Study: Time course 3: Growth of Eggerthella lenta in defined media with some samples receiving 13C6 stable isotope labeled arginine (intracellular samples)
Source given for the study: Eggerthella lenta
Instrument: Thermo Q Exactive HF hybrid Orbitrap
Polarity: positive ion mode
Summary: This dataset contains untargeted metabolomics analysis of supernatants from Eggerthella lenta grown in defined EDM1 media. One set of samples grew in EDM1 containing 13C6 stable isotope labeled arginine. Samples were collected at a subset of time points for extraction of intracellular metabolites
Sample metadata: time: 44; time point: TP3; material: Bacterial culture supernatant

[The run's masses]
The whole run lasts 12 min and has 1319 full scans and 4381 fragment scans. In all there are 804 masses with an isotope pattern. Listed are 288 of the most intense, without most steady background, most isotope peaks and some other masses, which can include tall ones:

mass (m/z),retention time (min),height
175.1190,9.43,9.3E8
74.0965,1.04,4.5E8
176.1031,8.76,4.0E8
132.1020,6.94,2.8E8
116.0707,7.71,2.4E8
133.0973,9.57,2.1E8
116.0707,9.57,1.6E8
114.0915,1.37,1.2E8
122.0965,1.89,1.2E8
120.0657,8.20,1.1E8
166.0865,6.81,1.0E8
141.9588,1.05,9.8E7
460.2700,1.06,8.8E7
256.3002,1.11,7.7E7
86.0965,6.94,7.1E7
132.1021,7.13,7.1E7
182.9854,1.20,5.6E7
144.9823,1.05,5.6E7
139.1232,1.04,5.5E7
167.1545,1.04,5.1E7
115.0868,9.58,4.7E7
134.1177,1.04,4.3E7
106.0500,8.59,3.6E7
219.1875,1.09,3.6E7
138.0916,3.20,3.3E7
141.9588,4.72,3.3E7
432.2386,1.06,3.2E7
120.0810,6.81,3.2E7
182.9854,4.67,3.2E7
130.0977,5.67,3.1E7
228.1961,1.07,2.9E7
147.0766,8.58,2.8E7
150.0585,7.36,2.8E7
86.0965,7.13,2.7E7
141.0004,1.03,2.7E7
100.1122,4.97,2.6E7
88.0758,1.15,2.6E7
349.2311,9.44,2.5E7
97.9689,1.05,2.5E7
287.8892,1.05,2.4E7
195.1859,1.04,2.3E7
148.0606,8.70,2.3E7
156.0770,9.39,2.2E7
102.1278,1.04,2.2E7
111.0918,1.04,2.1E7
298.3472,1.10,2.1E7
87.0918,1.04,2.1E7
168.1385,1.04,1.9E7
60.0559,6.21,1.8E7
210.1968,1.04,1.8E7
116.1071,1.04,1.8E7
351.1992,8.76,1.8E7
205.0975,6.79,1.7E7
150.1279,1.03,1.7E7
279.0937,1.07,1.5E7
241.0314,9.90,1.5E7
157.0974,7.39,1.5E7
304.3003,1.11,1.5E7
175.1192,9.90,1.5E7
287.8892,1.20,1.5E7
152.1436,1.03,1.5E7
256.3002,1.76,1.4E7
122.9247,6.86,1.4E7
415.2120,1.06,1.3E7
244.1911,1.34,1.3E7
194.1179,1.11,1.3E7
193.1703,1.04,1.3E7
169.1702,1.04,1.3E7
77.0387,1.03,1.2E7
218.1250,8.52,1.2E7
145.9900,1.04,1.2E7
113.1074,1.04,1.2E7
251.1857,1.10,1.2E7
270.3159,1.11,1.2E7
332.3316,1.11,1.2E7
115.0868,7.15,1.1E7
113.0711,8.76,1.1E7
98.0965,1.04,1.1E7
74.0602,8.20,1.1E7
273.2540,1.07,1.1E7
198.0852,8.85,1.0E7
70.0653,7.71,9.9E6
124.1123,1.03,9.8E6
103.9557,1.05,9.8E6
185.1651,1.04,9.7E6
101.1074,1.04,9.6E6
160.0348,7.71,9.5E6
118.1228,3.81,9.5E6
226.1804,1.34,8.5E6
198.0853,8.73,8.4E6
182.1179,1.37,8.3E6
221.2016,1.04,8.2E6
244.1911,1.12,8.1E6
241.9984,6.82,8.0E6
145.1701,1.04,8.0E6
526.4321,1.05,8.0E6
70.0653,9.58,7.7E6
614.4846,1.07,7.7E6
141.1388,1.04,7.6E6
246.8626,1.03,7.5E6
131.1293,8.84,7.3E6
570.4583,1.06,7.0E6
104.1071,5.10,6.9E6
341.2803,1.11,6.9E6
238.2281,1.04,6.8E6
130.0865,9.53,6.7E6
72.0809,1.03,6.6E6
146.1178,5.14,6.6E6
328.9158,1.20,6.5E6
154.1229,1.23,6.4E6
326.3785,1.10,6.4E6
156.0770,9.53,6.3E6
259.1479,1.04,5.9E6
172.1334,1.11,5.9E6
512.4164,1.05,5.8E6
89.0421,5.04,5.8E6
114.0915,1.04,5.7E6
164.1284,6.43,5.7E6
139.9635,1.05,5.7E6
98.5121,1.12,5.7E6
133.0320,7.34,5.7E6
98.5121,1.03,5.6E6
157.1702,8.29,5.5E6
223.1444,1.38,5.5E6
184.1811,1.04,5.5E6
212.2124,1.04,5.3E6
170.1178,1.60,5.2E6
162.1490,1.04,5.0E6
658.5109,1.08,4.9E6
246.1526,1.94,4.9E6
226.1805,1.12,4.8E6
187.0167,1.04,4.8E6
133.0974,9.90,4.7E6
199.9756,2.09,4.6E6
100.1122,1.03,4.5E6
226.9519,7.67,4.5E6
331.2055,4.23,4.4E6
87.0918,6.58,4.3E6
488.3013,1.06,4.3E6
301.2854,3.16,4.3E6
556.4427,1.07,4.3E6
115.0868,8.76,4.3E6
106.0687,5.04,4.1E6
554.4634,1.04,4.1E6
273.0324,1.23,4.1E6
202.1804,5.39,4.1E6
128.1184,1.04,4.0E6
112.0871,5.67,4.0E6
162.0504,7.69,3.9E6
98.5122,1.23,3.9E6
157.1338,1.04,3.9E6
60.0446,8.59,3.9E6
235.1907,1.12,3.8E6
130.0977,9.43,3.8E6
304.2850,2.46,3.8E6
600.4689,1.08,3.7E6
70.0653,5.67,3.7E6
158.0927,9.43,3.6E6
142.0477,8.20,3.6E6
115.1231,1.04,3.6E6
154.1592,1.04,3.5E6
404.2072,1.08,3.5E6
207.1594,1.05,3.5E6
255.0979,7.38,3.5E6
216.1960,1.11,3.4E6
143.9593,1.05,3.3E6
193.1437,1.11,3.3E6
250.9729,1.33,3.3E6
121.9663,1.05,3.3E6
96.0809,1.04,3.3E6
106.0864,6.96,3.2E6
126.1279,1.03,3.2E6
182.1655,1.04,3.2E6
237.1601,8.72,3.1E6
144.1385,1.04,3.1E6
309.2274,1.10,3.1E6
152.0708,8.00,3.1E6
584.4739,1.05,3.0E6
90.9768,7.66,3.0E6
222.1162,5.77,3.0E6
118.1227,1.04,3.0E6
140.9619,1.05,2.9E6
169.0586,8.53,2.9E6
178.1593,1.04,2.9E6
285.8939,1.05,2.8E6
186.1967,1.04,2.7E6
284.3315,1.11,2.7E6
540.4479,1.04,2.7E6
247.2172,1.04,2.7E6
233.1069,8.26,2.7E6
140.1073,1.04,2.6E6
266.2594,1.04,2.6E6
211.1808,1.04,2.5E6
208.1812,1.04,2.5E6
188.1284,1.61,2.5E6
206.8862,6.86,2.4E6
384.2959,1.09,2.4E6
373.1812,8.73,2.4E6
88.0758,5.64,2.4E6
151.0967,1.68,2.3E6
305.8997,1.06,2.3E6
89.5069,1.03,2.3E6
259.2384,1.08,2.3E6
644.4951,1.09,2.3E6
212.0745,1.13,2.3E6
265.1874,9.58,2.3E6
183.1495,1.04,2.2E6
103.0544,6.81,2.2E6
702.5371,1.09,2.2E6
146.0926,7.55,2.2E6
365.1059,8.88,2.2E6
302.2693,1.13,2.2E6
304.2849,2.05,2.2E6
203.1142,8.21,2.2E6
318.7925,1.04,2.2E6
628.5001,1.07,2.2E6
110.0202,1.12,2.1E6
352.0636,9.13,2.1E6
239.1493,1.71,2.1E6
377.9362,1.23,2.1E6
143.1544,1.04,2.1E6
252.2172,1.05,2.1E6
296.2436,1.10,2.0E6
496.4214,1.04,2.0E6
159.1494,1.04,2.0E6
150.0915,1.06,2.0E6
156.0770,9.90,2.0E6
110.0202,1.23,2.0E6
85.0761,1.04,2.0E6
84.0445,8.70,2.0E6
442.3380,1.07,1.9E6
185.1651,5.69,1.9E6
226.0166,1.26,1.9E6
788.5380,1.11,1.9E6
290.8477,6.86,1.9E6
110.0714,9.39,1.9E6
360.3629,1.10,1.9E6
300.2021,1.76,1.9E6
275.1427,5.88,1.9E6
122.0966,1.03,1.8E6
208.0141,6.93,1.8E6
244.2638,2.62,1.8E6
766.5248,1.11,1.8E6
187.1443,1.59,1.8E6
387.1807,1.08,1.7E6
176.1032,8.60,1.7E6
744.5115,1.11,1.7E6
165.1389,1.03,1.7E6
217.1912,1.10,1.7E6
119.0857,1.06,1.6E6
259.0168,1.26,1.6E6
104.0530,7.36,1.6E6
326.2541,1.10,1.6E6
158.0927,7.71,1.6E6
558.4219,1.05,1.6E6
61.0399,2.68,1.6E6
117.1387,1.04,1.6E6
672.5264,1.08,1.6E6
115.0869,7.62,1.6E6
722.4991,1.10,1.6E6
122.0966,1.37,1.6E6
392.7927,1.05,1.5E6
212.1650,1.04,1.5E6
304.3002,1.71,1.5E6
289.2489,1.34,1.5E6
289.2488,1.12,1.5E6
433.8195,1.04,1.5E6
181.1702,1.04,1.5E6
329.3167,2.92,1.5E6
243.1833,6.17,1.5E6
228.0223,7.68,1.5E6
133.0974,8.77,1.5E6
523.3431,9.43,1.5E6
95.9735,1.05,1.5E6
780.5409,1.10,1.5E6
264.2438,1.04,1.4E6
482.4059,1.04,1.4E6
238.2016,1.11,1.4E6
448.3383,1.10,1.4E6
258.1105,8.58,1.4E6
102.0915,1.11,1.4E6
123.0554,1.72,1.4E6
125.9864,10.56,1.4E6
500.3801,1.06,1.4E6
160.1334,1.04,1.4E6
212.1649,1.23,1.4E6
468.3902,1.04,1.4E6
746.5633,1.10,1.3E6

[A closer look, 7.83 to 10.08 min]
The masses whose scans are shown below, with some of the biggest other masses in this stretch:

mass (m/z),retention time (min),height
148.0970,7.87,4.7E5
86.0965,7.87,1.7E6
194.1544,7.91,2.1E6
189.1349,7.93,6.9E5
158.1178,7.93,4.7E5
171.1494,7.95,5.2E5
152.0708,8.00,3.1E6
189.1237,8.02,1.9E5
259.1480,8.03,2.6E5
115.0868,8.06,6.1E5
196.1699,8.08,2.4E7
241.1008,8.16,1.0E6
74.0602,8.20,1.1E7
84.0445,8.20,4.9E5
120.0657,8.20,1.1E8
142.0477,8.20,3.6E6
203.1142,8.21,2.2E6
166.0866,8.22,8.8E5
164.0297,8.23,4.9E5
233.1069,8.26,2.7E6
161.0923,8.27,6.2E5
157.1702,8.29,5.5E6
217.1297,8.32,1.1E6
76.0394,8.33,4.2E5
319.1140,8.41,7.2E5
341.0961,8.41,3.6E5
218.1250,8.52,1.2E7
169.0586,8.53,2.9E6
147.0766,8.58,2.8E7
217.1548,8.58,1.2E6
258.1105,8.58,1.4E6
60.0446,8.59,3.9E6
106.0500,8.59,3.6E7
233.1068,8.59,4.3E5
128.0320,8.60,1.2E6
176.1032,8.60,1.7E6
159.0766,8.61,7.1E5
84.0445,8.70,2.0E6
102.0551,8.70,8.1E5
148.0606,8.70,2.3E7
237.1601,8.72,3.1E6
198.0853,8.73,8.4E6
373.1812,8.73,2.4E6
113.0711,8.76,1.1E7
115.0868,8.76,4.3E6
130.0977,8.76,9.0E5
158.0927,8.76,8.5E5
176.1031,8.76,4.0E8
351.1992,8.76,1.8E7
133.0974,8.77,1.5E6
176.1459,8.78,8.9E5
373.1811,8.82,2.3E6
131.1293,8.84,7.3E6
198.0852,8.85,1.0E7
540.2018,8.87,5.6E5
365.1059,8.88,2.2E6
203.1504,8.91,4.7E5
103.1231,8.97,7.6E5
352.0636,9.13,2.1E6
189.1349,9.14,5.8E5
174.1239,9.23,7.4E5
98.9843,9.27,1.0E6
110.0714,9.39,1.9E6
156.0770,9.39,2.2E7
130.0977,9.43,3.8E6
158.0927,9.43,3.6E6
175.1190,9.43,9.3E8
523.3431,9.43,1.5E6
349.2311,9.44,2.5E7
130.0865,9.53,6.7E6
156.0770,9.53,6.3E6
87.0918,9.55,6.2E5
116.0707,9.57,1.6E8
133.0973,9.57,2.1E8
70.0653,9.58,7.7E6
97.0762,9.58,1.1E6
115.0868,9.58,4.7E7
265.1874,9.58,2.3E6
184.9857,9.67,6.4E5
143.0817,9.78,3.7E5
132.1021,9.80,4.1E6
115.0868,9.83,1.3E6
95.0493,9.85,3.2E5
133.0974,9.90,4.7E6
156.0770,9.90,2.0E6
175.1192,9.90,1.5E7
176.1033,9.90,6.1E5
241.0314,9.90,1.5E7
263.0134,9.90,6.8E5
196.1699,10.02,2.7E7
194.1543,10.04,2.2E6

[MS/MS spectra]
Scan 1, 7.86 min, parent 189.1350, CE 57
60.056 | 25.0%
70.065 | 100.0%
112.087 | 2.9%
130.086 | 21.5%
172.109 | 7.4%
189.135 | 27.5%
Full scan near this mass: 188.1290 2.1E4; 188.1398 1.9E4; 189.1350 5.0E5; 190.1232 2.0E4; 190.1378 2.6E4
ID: Tentative: Arginine methyl ester (C7H16N4O2, [M+H]+), COC(=O)C(N)CCCNC(=N)N, or a close isomer.
Fragment ions: 189.135: precursor; 172.109: C7H14N3O2+ loss of NH3; 130.086: C6H12NO2+ loss of CH5N3; 112.087: C5H10N3+ loss of C2H7NO2; 70.065: C4H8N+

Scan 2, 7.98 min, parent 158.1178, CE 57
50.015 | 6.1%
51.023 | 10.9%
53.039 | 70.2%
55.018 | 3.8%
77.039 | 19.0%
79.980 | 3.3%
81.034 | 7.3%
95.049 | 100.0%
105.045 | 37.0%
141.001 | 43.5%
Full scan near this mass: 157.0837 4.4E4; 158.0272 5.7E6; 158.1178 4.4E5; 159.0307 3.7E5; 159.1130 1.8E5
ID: Composition C8H16NO2+; not identified further.
Fragment ions: 95.049: C6H7O+; 81.034: C5H5O+; 77.039: C6H5+; 53.039: C4H5+; 51.023: C4H3+

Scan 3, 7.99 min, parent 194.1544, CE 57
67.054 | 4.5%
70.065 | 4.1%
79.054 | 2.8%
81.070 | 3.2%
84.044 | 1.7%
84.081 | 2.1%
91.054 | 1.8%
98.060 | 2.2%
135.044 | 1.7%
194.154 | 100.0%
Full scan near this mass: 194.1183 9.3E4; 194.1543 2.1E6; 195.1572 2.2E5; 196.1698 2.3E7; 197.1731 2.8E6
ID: C12H20NO+; most likely C12H19NO as [M+H]+. No structure assigned.
Possible structures for C12H19NO [M+H]+ (probability): 1-azatricyclo[7.3.1.05,13]tridecan-2-one, O=C1CCC2CCCC3CCCN1C32, p=0.15; 4-methyl-9-azatricyclo[7.3.0.03,5]dodecan-8-one, CC1C2CCC(=O)N3CCCC3CC12, p=0.06; C=CCC1CCCC(=O)N2CCCC12, p=0.05; other, p=0.74
Fragment ions: 194.154: precursor; 98.060: C5H8NO+ loss of C7H12; 91.054: C7H7+; 84.081: C5H10N+; 84.044: C4H6NO+; 81.070: C6H9+; 79.054: C6H7+; 70.065: C4H8N+; 67.054: C5H7+

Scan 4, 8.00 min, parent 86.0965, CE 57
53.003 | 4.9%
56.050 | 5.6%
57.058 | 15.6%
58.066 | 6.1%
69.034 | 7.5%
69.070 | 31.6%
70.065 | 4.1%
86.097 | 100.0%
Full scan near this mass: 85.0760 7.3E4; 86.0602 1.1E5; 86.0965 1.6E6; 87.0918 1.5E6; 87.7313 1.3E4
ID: Composition C5H12N+; not identified further.
Fragment ions: 86.097: precursor; 70.065: C4H8N+ loss of CH4; 69.070: C5H9+ loss of NH3; 58.066: C3H8N+ loss of C2H4; 56.050: C3H6N+ loss of C2H6

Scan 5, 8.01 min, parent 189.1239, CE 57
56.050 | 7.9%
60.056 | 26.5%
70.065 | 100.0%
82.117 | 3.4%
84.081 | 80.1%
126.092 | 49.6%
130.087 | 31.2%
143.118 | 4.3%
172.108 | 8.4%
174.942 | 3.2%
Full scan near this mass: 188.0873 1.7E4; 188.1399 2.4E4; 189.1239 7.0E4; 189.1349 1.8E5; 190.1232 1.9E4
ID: C8H17N2O3+; most likely C8H16N2O3 as [M+H]+. No structure assigned. Class: Carboxylic acids and derivatives.
Possible structures for C8H16N2O3 [M+H]+ (probability): N-alpha-acetyllysine, CC(=O)NC(CCCCN)C(=O)O, p=0.44; other, p=0.56
Fragment ions: 143.118: C7H15N2O+ loss of CH2O2; 130.087: C6H12NO2+ loss of C2H5NO; 126.092: C7H12NO+ loss of CH5NO2; 84.081: C5H10N+; 70.065: C4H8N+; 56.050: C3H6N+

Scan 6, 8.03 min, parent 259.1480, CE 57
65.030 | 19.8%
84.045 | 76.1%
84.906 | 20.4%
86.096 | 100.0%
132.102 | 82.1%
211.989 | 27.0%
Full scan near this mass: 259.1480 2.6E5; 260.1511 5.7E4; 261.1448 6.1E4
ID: Candidate ion formulas, none certain: C12H23N2O2S+, score 0.69. If C12H23N2O2S+: fragments: 132.102 C6H14NO2+, 86.096 C5H12N+, 84.045 C4H6NO+.

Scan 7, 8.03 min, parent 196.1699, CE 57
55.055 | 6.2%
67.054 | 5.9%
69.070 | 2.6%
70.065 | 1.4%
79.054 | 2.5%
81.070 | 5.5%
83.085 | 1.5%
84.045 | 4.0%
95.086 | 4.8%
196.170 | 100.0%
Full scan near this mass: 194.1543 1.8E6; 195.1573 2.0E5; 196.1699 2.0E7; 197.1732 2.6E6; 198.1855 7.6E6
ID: C12H22NO+; most likely C12H21NO as [M+H]+. No structure assigned.
Possible structures for C12H21NO [M+H]+ (probability): 5-[(E)-oct-1-enyl]pyrrolidin-2-one, CCCCCCC=CC1CCC(=O)N1, p=0.16; other, p=0.84
Fragment ions: 196.170: precursor; 95.086: C7H11+; 84.045: C4H6NO+; 83.085: C6H11+; 81.070: C6H9+; 79.054: C6H7+; 70.065: C4H8N+; 69.070: C5H9+; 67.054: C5H7+; 55.055: C4H7+

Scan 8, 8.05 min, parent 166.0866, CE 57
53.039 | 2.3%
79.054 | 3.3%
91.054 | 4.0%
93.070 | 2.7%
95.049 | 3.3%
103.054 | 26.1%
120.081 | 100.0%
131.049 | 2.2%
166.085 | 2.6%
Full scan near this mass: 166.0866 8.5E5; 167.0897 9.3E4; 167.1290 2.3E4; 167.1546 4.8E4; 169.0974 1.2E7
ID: [M+H]+, C9H11NO2, NC(Cc1ccccc1)C(=O)O, Phenylalanine [level 2].
Fragment ions: 166.085: precursor; 120.081: C8H10N+ loss of CH2O2; 103.054: C8H7+ loss of CH5NO2; 95.049: C6H7O+ loss of C3H5NO; 93.070: C7H9+ loss of C2H3NO2; 91.054: C7H7+ loss of C2H5NO2; 79.054: C6H7+ loss of C3H5NO2; 53.039: C4H5+

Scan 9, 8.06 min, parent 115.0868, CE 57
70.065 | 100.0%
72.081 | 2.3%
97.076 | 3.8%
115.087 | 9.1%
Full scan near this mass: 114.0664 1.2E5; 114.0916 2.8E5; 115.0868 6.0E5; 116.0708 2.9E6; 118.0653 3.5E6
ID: Composition C5H11N2O+; not identified further. Class: Carboxylic acids and derivatives.
Possible structures (probability): 3-aminopiperidin-2-one, NC1CCCNC1=O as [M+H]+, p=0.34; Ornithine, NCCCC(N)C(=O)O as [M+H-H2O]+, p=0.28; prolinamide, NC(=O)C1CCCN1 as [M+H]+, p=0.07; other, p=0.31
Fragment ions: 115.087: precursor; 70.065: C4H8N+ loss of CH3NO

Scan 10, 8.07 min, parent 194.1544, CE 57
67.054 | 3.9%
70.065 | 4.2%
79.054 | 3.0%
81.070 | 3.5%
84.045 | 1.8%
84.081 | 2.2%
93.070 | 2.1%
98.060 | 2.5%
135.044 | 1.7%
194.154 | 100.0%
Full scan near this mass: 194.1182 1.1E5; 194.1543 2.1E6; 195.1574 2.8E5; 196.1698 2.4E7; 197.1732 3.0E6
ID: C12H20NO+; most likely C12H19NO as [M+H]+. No structure assigned.
Possible structures for C12H19NO [M+H]+ (probability): 1-azatricyclo[7.3.1.05,13]tridecan-2-one, O=C1CCC2CCCC3CCCN1C32, p=0.15; 4-methyl-9-azatricyclo[7.3.0.03,5]dodecan-8-one, CC1C2CCC(=O)N3CCCC3CC12, p=0.06; C=CCC1CCCC(=O)N2CCCC12, p=0.05; other, p=0.74
Fragment ions: 194.154: precursor; 98.060: C5H8NO+ loss of C7H12; 93.070: C7H9+; 84.081: C5H10N+; 84.045: C4H6NO+; 81.070: C6H9+; 79.054: C6H7+; 70.065: C4H8N+; 67.054: C5H7+

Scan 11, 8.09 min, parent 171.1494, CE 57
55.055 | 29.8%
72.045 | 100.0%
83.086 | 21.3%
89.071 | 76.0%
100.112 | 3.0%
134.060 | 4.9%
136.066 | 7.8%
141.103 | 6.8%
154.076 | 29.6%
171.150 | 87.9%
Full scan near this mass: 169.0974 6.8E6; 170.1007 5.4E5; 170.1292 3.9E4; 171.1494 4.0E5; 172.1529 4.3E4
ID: C9H19N2O+; most likely C9H18N2O as [M+H]+. No structure assigned.
Possible structures for C9H18N2O [M+H]+ (probability): 3-Cyclohexyl-1,1-dimethylurea, CN(C)C(=O)NC1CCCCC1, p=0.27; other, p=0.73
Fragment ions: 171.150: precursor; 141.103: C7H13N2O+ loss of C2H6; 89.071: C3H9N2O+ loss of C6H10; 83.086: C6H11+ loss of C3H8N2O; 72.045: C3H6NO+ loss of C6H13N; 55.055: C4H7+

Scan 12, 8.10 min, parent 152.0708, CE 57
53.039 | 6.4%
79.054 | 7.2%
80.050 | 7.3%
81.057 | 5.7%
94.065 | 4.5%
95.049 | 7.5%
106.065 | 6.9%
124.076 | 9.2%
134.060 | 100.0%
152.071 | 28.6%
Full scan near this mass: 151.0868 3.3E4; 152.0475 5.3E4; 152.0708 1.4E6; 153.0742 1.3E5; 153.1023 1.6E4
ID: Composition C8H10NO2+; not identified further.
Fragment ions: 152.071: precursor; 134.060: C8H8NO+ loss of H2O; 124.076: C7H10NO+ loss of CO; 106.065: C7H8N+ loss of CH2O2; 95.049: C6H7O+ loss of C2H3NO; 94.065: C6H8N+ loss of C2H2O2; 80.050: C5H6N+ loss of C3H4O2; 79.054: C6H7+ loss of C2H3NO2; 53.039: C4H5+ loss of C4H5NO2

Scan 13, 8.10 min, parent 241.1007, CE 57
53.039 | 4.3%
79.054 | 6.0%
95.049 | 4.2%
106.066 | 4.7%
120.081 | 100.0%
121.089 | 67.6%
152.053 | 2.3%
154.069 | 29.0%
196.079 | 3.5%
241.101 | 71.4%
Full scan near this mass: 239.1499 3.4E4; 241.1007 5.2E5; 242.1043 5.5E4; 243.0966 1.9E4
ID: C11H17N2O2S+; most likely C11H16N2O2S as [M+H]+. No structure assigned. Class: Carboxylic acids and derivatives.
Fragment ions: 241.101: precursor; 154.069: C8H12NS+ loss of C3H5NO2; 121.089: C8H11N+•; 120.081: C8H10N+; 106.066: C7H8N+; 95.049: C6H7O+; 79.054: C6H7+; 53.039: C4H5+

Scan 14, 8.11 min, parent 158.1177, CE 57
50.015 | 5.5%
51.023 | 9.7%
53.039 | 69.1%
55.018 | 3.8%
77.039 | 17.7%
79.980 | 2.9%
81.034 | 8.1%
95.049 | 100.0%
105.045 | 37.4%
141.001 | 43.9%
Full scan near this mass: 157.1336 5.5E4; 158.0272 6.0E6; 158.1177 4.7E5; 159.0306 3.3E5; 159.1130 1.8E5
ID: Composition C8H16NO2+; not identified further.
Fragment ions: 95.049: C6H7O+; 81.034: C5H5O+; 77.039: C6H5+; 53.039: C4H5+; 51.023: C4H3+

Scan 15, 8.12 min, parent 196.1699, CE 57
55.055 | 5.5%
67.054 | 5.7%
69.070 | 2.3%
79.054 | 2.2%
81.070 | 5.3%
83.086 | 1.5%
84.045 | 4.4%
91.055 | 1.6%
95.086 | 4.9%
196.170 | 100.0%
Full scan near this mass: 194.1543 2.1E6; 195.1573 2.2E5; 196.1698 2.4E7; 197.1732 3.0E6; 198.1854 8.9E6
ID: C12H22NO+; most likely C12H21NO as [M+H]+. No structure assigned.
Possible structures for C12H21NO [M+H]+ (probability): 5-[(E)-oct-1-enyl]pyrrolidin-2-one, CCCCCCC=CC1CCC(=O)N1, p=0.16; other, p=0.84
Fragment ions: 196.170: precursor; 95.086: C7H11+; 91.055: C7H7+; 84.045: C4H6NO+; 83.086: C6H11+; 81.070: C6H9+; 79.054: C6H7+; 69.070: C5H9+; 67.054: C5H7+; 55.055: C4H7+

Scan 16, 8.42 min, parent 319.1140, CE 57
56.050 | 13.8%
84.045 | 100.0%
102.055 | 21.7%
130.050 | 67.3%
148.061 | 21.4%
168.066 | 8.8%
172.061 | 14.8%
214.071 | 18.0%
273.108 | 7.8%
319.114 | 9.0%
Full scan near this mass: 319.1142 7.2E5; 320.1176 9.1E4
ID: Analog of .gamma.-Glutamyl-L-glutamic Acid (NC(CCC(=O)NC(CCC(=O)O)C(=O)O)C(=O)O); mass difference +42.0106, +C2H2O. Formula C12H18N2O8, [M+H]+. The link is tentative.
Fragment ions: 319.114: precursor; 214.071: C9H12NO5+; 172.061: C7H10NO4+; 168.066: C8H10NO3+; 148.061: C5H10NO4+; 130.050: C5H8NO3+; 102.055: C4H8NO2+; 84.045: C4H6NO+; 56.050: C3H6N+

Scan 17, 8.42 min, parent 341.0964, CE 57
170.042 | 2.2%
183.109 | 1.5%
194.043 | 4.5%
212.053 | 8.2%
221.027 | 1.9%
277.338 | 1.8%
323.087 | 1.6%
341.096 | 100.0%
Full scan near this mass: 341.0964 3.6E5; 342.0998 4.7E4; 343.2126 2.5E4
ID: Appears at about the same time as scan 16, and the two masses fit one molecule, C12H18N2O8, as [M+H]+ there and [M+Na]+ here. So this ion is probably C12H18N2NaO8+.
Fragment ions: 341.096: precursor; 323.087: C12H16N2NaO7+ loss of H2O; 221.027: C5H10NaO8+; 212.053: C7H11NNaO5+; 194.043: C7H9NNaO4+; 170.042: C5H9NNaO4+

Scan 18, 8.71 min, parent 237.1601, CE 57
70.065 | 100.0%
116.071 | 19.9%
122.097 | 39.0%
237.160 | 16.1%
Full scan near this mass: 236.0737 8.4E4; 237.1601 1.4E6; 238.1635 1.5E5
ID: Composition C13H21N2O2+; not identified further.
Fragment ions: 237.160: precursor; 122.097: C8H12N+; 116.071: C5H10NO2+; 70.065: C4H8N+

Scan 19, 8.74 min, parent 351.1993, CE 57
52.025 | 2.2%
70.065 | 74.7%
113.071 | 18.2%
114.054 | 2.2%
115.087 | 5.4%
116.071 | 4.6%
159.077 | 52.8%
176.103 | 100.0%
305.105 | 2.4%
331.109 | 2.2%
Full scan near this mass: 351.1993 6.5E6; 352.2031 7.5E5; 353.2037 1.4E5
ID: Composition C12H27N6O6+; not identified further. Class: Carboxylic acids and derivatives.
Fragment ions: 176.103: C6H14N3O3+; 159.077: C6H11N2O3+; 116.071: C5H10NO2+; 115.087: C5H11N2O+; 113.071: C5H9N2O+; 70.065: C4H8N+

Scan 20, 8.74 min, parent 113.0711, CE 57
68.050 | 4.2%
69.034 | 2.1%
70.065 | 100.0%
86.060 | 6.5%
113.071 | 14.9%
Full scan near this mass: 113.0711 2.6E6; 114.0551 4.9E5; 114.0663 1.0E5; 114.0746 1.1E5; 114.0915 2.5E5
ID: Comes out with scan 19, which has this ion among its fragments, so it may be a piece broken off in the ion source. Going by this scan only: Composition C5H9N2O+; not identified further. May be an in-source fragment.
Fragment ions: 113.071: precursor; 86.060: C4H8NO+ loss of HCN; 70.065: C4H8N+ loss of HNCO; 68.050: C4H6N+ loss of CH3NO

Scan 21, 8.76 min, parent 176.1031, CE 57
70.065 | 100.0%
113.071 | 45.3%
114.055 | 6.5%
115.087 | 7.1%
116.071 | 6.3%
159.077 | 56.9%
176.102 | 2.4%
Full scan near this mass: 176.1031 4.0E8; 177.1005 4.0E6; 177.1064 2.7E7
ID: Neutral formula C6H13N3O3 ([M+H]+); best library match Citrulline, SMILES NC(=O)NCCCC(N)C(=O)O. Compound class: Carboxylic acids and derivatives.
Fragment ions: 176.102: precursor; 159.077: C6H11N2O3+ loss of NH3; 116.071: C5H10NO2+ (*CCCC(N)C(=O)O); 115.087: C5H11N2O+ loss of CH3NO2; 114.055: C5H8NO2+ loss of CH6N2O; 113.071: C5H9N2O+ loss of CH5NO2; 70.065: C4H8N+

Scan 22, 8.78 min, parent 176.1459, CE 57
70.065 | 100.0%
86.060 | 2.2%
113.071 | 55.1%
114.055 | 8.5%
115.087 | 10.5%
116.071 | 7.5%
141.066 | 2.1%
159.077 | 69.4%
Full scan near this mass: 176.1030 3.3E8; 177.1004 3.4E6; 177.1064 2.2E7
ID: No confident match or formula. The spectrum may be mixed.

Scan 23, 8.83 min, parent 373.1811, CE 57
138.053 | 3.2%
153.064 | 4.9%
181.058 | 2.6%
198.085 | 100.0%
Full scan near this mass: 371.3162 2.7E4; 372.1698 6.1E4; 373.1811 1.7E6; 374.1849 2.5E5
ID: Composition C12H26N6NaO6+; not identified further. Class: Carboxylic acids and derivatives.
Fragment ions: 198.085: C6H13N3NaO3+; 153.064: C5H10N2NaO2+

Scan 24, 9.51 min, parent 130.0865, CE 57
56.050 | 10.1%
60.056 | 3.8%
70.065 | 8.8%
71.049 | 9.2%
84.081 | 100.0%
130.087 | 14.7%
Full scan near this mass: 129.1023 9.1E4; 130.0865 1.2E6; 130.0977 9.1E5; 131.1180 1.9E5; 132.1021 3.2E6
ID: Composition C6H12NO2+; not identified further. Class: Carboxylic acids and derivatives.
Fragment ions: 130.087: precursor; 84.081: C5H10N+ loss of CH2O2; 71.049: C4H7O+ loss of C2H5NO; 70.065: C4H8N+ loss of C2H4O2; 56.050: C3H6N+ loss of C3H6O2

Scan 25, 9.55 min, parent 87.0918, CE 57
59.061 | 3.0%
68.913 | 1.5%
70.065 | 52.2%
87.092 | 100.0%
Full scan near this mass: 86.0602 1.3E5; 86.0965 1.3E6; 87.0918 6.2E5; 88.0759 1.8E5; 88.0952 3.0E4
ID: Composition C4H11N2+; not identified further.
Fragment ions: 87.092: precursor; 70.065: C4H8N+ loss of NH3; 59.061: C2H7N2+ loss of C2H4

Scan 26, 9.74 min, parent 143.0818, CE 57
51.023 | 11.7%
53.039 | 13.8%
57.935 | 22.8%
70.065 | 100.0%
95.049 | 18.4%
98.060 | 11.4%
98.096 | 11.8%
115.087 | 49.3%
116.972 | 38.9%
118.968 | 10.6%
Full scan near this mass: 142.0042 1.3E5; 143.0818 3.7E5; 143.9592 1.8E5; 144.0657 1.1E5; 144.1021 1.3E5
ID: Composition C6H11N2O2+; not identified further.
Possible structures for C6H10N2O2 [M+H]+ (probability): N-(2-oxopiperidin-3-yl)formamide, O=CNC1CCCNC1=O, p=0.31; Cyclo(-Ala-Ala), CC1NC(=O)C(C)NC1=O, p=0.11; other, p=0.58
Fragment ions: 115.087: C5H11N2O+ loss of CO; 98.060: C5H8NO+ loss of CH3NO; 70.065: C4H8N+ loss of C2H3NO2; 53.039: C4H5+ loss of C2H6N2O2; 51.023: C4H3+ loss of C2H8N2O2

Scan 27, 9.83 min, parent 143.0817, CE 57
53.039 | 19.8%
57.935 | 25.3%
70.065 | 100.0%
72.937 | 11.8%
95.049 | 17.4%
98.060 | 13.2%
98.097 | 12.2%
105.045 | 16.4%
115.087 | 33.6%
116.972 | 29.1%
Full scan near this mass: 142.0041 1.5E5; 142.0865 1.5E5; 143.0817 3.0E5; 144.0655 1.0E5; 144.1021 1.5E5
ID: Composition C6H11N2O2+; not identified further.
Possible structures for C6H10N2O2 [M+H]+ (probability): N-(2-oxopiperidin-3-yl)formamide, O=CNC1CCCNC1=O, p=0.31; Cyclo(-Ala-Ala), CC1NC(=O)C(C)NC1=O, p=0.11; other, p=0.58
Fragment ions: 115.087: C5H11N2O+ loss of CO; 98.060: C5H8NO+ loss of CH3NO; 70.065: C4H8N+ loss of C2H3NO2; 53.039: C4H5+ loss of C2H6N2O2

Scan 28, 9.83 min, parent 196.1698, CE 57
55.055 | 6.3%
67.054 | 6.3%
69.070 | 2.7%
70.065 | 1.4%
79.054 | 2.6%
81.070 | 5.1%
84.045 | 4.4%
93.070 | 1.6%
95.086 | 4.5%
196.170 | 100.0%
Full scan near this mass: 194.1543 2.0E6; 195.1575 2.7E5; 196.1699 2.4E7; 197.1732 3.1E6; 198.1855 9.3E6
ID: C12H22NO+; most likely C12H21NO as [M+H]+. No structure assigned.
Possible structures for C12H21NO [M+H]+ (probability): 5-[(E)-oct-1-enyl]pyrrolidin-2-one, CCCCCCC=CC1CCC(=O)N1, p=0.16; other, p=0.84
Fragment ions: 196.170: precursor; 95.086: C7H11+; 93.070: C7H9+; 84.045: C4H6NO+; 81.070: C6H9+; 79.054: C6H7+; 70.065: C4H8N+; 69.070: C5H9+; 67.054: C5H7+; 55.055: C4H7+

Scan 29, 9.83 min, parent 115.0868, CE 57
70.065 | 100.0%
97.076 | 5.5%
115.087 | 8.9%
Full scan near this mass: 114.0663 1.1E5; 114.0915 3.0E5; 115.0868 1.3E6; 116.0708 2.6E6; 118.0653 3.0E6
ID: Composition C5H11N2O+; not identified further. Class: Carboxylic acids and derivatives.
Possible structures (probability): 3-aminopiperidin-2-one, NC1CCCNC1=O as [M+H]+, p=0.18; Ornithine, NCCCC(N)C(=O)O as [M+H-H2O]+, p=0.18; prolinamide, NC(=O)C1CCCN1 as [M+H]+, p=0.07; other, p=0.57
Fragment ions: 115.087: precursor; 97.076: C5H9N2+ loss of H2O; 70.065: C4H8N+ loss of CH3NO

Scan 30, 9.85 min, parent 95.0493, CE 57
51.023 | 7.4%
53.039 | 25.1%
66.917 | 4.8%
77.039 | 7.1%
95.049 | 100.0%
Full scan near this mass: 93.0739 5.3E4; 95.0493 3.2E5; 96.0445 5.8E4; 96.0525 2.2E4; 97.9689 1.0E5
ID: Composition C6H7O+; not identified further.
Possible structures for C6H6O [M+H]+ (probability): 7-oxabicyclo[2.2.1]hepta-1,3-diene, c1cc2oc1CC2, p=0.33; 4-methylpent-4-en-2-ynal, C=C(C)C#CC=O, p=0.10; 1-ethynoxybut-2-yne, C#COCC#CC, p=0.10; hex-5-en-3-yn-2-one, C=CC#CC(C)=O, p=0.05; other, p=0.42
Fragment ions: 95.049: precursor; 77.039: C6H5+ loss of H2O; 53.039: C4H5+ loss of C2H2O; 51.023: C4H3+ loss of C2H4O

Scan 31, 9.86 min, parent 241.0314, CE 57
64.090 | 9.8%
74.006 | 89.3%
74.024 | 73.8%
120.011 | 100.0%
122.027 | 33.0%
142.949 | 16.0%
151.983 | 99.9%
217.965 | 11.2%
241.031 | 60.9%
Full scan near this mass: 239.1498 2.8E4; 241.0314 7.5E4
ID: C6H12N2O4S2, seen as [M+H]+. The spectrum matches Cystine, NC(CSSCC(N)C(=O)O)C(=O)O (MSI level 2).
Fragment ions: 241.031: precursor; 151.983: C3H6NO2S2+ loss of C3H7NO2; 122.027: C3H8NO2S+; 120.011: C3H6NO2S+; 74.024: C2H4NO2+; 74.006: C2H4NS+

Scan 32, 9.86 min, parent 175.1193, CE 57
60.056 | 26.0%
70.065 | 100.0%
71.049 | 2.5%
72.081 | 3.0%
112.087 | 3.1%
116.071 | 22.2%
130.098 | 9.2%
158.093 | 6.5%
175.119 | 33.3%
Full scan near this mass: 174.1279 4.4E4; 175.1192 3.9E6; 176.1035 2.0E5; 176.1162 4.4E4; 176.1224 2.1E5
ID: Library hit: Arginine; C6H14N4O2; [M+H]+; N(CCCC(N)C(=O)O)C(=N)N.
Fragment ions: 175.119: precursor; 158.093: C6H12N3O2+ loss of NH3; 130.098: C5H12N3O+ loss of CH3NO; 116.071: C5H10NO2+ (*CCCC(N)C(=O)O); 112.087: C5H10N3+ loss of CH5NO2; 72.081: C4H10N+; 71.049: C4H7O+; 70.065: C4H8N+

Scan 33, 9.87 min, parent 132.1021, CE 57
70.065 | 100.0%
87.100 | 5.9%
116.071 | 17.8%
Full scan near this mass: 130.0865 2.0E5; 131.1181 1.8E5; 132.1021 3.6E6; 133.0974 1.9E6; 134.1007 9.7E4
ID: C6H14NO2+; most likely C6H13NO2 as [M+H]+. No structure assigned.
Possible structures for C6H13NO2 [M+H]+ (probability): Leucine, CC(C)CC(N)C(=O)O, p=0.19; other, p=0.81
Fragment ions: 116.071: C5H10NO2+ loss of CH4; 70.065: C4H8N+ loss of C2H6O2

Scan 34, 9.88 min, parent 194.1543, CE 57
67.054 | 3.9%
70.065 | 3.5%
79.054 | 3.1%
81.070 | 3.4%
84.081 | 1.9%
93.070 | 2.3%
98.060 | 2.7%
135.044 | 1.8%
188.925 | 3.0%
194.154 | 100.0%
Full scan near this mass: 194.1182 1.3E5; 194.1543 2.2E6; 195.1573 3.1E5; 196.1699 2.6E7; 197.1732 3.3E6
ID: C12H20NO+; most likely C12H19NO as [M+H]+. No structure assigned.
Possible structures for C12H19NO [M+H]+ (probability): 1-azatricyclo[7.3.1.05,13]tridecan-2-one, O=C1CCC2CCCC3CCCN1C32, p=0.15; 4-methyl-9-azatricyclo[7.3.0.03,5]dodecan-8-one, CC1C2CCC(=O)N3CCCC3CC12, p=0.06; C=CCC1CCCC(=O)N2CCCC12, p=0.05; other, p=0.74
Fragment ions: 194.154: precursor; 98.060: C5H8NO+ loss of C7H12; 93.070: C7H9+; 84.081: C5H10N+; 81.070: C6H9+; 79.054: C6H7+; 70.065: C4H8N+; 67.054: C5H7+

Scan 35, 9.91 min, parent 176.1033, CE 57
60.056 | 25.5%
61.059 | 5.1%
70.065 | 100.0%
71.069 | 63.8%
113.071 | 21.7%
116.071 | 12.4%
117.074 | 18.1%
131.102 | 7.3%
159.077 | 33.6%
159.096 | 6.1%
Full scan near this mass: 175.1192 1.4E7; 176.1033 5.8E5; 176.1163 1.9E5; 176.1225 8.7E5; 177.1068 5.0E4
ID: Best structure, with high confidence: Citrulline, NC(=O)NCCCC(N)C(=O)O (C6H13N3O3, [M+H]+). Class: Carboxylic acids and derivatives.
Possible structures for C6H13N3O3 [M+H]+ (probability): Citrulline, NC(=O)NCCCC(N)C(=O)O, p=0.93; other, p=0.07
Fragment ions: 159.077: C6H11N2O3+ loss of NH3; 116.071: C5H10NO2+ (*CCCC(N)C(=O)O); 113.071: C5H9N2O+ loss of CH5NO2; 70.065: C4H8N+

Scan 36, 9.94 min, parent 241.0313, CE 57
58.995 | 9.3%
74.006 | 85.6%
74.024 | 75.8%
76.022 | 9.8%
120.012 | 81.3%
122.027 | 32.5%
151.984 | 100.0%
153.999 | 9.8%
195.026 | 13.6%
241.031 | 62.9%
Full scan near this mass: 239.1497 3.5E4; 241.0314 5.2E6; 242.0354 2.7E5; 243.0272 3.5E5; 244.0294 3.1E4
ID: [M+H]+, C6H12N2O4S2, NC(CSSCC(N)C(=O)O)C(=O)O, Cystine [level 2].
Fragment ions: 241.031: precursor; 195.026: C5H11N2O2S2+ loss of CH2O2; 153.999: C3H8NO2S2+ loss of C3H5NO2; 151.984: C3H6NO2S2+ loss of C3H7NO2; 122.027: C3H8NO2S+; 120.012: C3H6NO2S+; 76.022: C2H6NS+; 74.024: C2H4NO2+; 74.006: C2H4NS+; 58.995: C2H3S+

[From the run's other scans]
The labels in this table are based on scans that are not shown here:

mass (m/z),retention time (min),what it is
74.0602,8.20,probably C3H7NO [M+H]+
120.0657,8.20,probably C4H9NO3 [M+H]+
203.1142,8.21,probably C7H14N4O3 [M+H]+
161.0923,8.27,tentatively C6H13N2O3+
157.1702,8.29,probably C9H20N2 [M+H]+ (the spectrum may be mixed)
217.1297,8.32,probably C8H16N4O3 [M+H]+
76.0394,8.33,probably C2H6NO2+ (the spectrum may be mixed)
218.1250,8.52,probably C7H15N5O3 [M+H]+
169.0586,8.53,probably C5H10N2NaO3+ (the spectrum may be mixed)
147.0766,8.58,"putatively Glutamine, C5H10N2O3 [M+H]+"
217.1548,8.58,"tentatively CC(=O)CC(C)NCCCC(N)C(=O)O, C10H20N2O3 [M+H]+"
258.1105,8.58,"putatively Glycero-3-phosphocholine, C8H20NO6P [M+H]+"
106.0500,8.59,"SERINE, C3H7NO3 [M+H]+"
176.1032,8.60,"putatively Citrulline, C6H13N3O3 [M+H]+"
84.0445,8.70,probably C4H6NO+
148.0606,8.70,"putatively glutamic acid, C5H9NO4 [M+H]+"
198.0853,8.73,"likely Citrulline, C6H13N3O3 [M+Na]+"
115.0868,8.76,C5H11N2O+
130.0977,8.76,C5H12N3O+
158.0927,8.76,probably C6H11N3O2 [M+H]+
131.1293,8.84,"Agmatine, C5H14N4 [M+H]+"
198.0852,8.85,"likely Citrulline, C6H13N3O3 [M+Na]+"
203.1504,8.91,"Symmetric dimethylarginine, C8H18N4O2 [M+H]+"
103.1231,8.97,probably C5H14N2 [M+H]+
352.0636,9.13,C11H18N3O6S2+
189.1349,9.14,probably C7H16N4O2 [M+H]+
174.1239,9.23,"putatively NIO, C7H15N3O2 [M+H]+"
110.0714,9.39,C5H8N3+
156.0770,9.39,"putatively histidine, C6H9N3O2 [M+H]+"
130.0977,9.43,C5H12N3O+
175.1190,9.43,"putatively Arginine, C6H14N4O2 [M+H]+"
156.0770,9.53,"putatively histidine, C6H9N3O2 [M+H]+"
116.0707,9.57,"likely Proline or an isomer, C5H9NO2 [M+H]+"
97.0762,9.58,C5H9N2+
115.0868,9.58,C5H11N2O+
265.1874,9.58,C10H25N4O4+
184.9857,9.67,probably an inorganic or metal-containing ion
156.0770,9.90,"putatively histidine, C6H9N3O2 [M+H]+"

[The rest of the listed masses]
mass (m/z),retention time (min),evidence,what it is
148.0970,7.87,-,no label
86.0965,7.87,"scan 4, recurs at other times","C5H12N+ (perhaps background, or a peak's tail)"
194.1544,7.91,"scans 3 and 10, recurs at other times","probably C12H19NO [M+H]+ (perhaps background, or a peak's tail)"
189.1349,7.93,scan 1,"tentatively Arginine methyl ester or an isomer, C7H16N4O2 [M+H]+"
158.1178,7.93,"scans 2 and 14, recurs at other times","C8H16NO2+ (perhaps background, or a peak's tail)"
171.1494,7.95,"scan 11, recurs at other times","probably C9H18N2O [M+H]+ (perhaps background, or a peak's tail)"
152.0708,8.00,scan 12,C8H10NO2+
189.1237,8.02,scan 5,probably C8H16N2O3 [M+H]+
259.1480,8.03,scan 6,no label
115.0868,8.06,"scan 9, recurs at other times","C5H11N2O+ (perhaps background, or a peak's tail)"
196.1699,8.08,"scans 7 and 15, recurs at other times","probably C12H21NO [M+H]+ (perhaps background, or a peak's tail)"
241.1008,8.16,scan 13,probably C11H16N2O2S [M+H]+
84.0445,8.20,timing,probably [M+H-2H2O]+ of the molecule that gives 120.0657 (C4H9NO3)
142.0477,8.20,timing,probably [M+Na]+ of the molecule that gives 120.0657 (C4H9NO3)
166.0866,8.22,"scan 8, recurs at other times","putatively Phenylalanine, C9H11NO2 [M+H]+ (perhaps background, or a peak's tail)"
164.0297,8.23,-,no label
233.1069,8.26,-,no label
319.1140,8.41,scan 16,probably C12H18N2O8 [M+H]+
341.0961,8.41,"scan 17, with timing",probably [M+Na]+ of the molecule that gives 319.1140 (C12H18N2O8)
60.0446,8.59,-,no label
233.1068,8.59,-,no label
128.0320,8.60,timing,probably [M+Na]+ of the molecule that gives 106.0500 (SERINE)
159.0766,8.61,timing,probably [M+H-NH3]+ of the molecule that gives 176.1032 (putatively Citrulline)
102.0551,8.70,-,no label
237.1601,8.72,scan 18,C13H21N2O2+
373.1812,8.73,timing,probably [2M+Na]+ of the molecule that gives 198.0853 (likely Citrulline)
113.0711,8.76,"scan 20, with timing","C5H9N2O+, probably an in-source fragment of the molecule that gives 176.1031 (putatively Citrulline)"
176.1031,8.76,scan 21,"putatively Citrulline, C6H13N3O3 [M+H]+"
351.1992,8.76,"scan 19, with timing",probably [2M+H]+ of the molecule that gives 176.1031 (putatively Citrulline)
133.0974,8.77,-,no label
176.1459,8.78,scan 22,no label
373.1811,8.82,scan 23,C12H26N6NaO6+
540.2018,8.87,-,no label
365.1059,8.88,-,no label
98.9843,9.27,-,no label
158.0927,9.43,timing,probably [M+H-NH3]+ of the molecule that gives 175.1190 (putatively Arginine)
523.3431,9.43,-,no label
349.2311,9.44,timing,probably [2M+H]+ of the molecule that gives 175.1190 (putatively Arginine)
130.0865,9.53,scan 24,C6H12NO2+
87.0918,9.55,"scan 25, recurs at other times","C4H11N2+ (perhaps background, or a peak's tail)"
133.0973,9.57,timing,probably [M+NH4]+ of the molecule that gives 116.0707 (likely Proline or an isomer)
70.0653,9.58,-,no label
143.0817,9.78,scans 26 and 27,C6H11N2O2+
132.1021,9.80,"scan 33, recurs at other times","probably C6H13NO2 [M+H]+ (perhaps background, or a peak's tail)"
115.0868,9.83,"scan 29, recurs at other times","C5H11N2O+ (perhaps background, or a peak's tail)"
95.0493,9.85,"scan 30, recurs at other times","C6H7O+ (perhaps background, or a peak's tail)"
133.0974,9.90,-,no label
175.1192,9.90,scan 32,"putatively Arginine, C6H14N4O2 [M+H]+"
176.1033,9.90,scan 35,"Citrulline, C6H13N3O3 [M+H]+"
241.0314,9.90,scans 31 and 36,"putatively Cystine, C6H12N2O4S2 [M+H]+"
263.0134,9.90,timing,probably [M+Na]+ of the molecule that gives 241.0314 (putatively Cystine)
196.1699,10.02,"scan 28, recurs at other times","probably C12H21NO [M+H]+ (perhaps background, or a peak's tail)"
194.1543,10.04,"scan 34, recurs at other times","probably C12H19NO [M+H]+ (perhaps background, or a peak's tail)"

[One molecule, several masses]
- At 8.20 min, 3 masses probably come from one molecule, C4H9NO3: 120.0657 [M+H]+, 142.0477 [M+Na]+ and 84.0445 [M+H-2H2O]+.
- At 8.41 min, 2 masses probably come from one molecule, C12H18N2O8: 319.1140 [M+H]+ and 341.0961 [M+Na]+.
- At 8.59 min, 2 masses probably come from one molecule, SERINE (C3H7NO3): 106.0500 [M+H]+ and 128.0320 [M+Na]+.
- At 8.60 min, 2 masses probably come from one molecule, putatively Citrulline (C6H13N3O3): 176.1032 [M+H]+ and 159.0766 [M+H-NH3]+.
- At 8.73 min, 2 masses probably come from one molecule, likely Citrulline (C6H13N3O3): 198.0853 [M+Na]+ and 373.1812 [2M+Na]+.
- At 8.76 min, 3 masses probably come from one molecule, putatively Citrulline (C6H13N3O3): 176.1031 [M+H]+, 351.1992 [2M+H]+ and 113.0711 fragment.
- At 9.43 min, 3 masses probably come from one molecule, putatively Arginine (C6H14N4O2): 175.1190 [M+H]+, 349.2311 [2M+H]+ and 158.0927 [M+H-NH3]+.
- At 9.57 min, 2 masses probably come from one molecule, likely Proline or an isomer (C5H9NO2): 116.0707 [M+H]+ and 133.0973 [M+NH4]+.
- At 9.90 min, 2 masses probably come from one molecule, putatively Cystine (C6H12N2O4S2): 241.0314 [M+H]+ and 263.0134 [M+Na]+.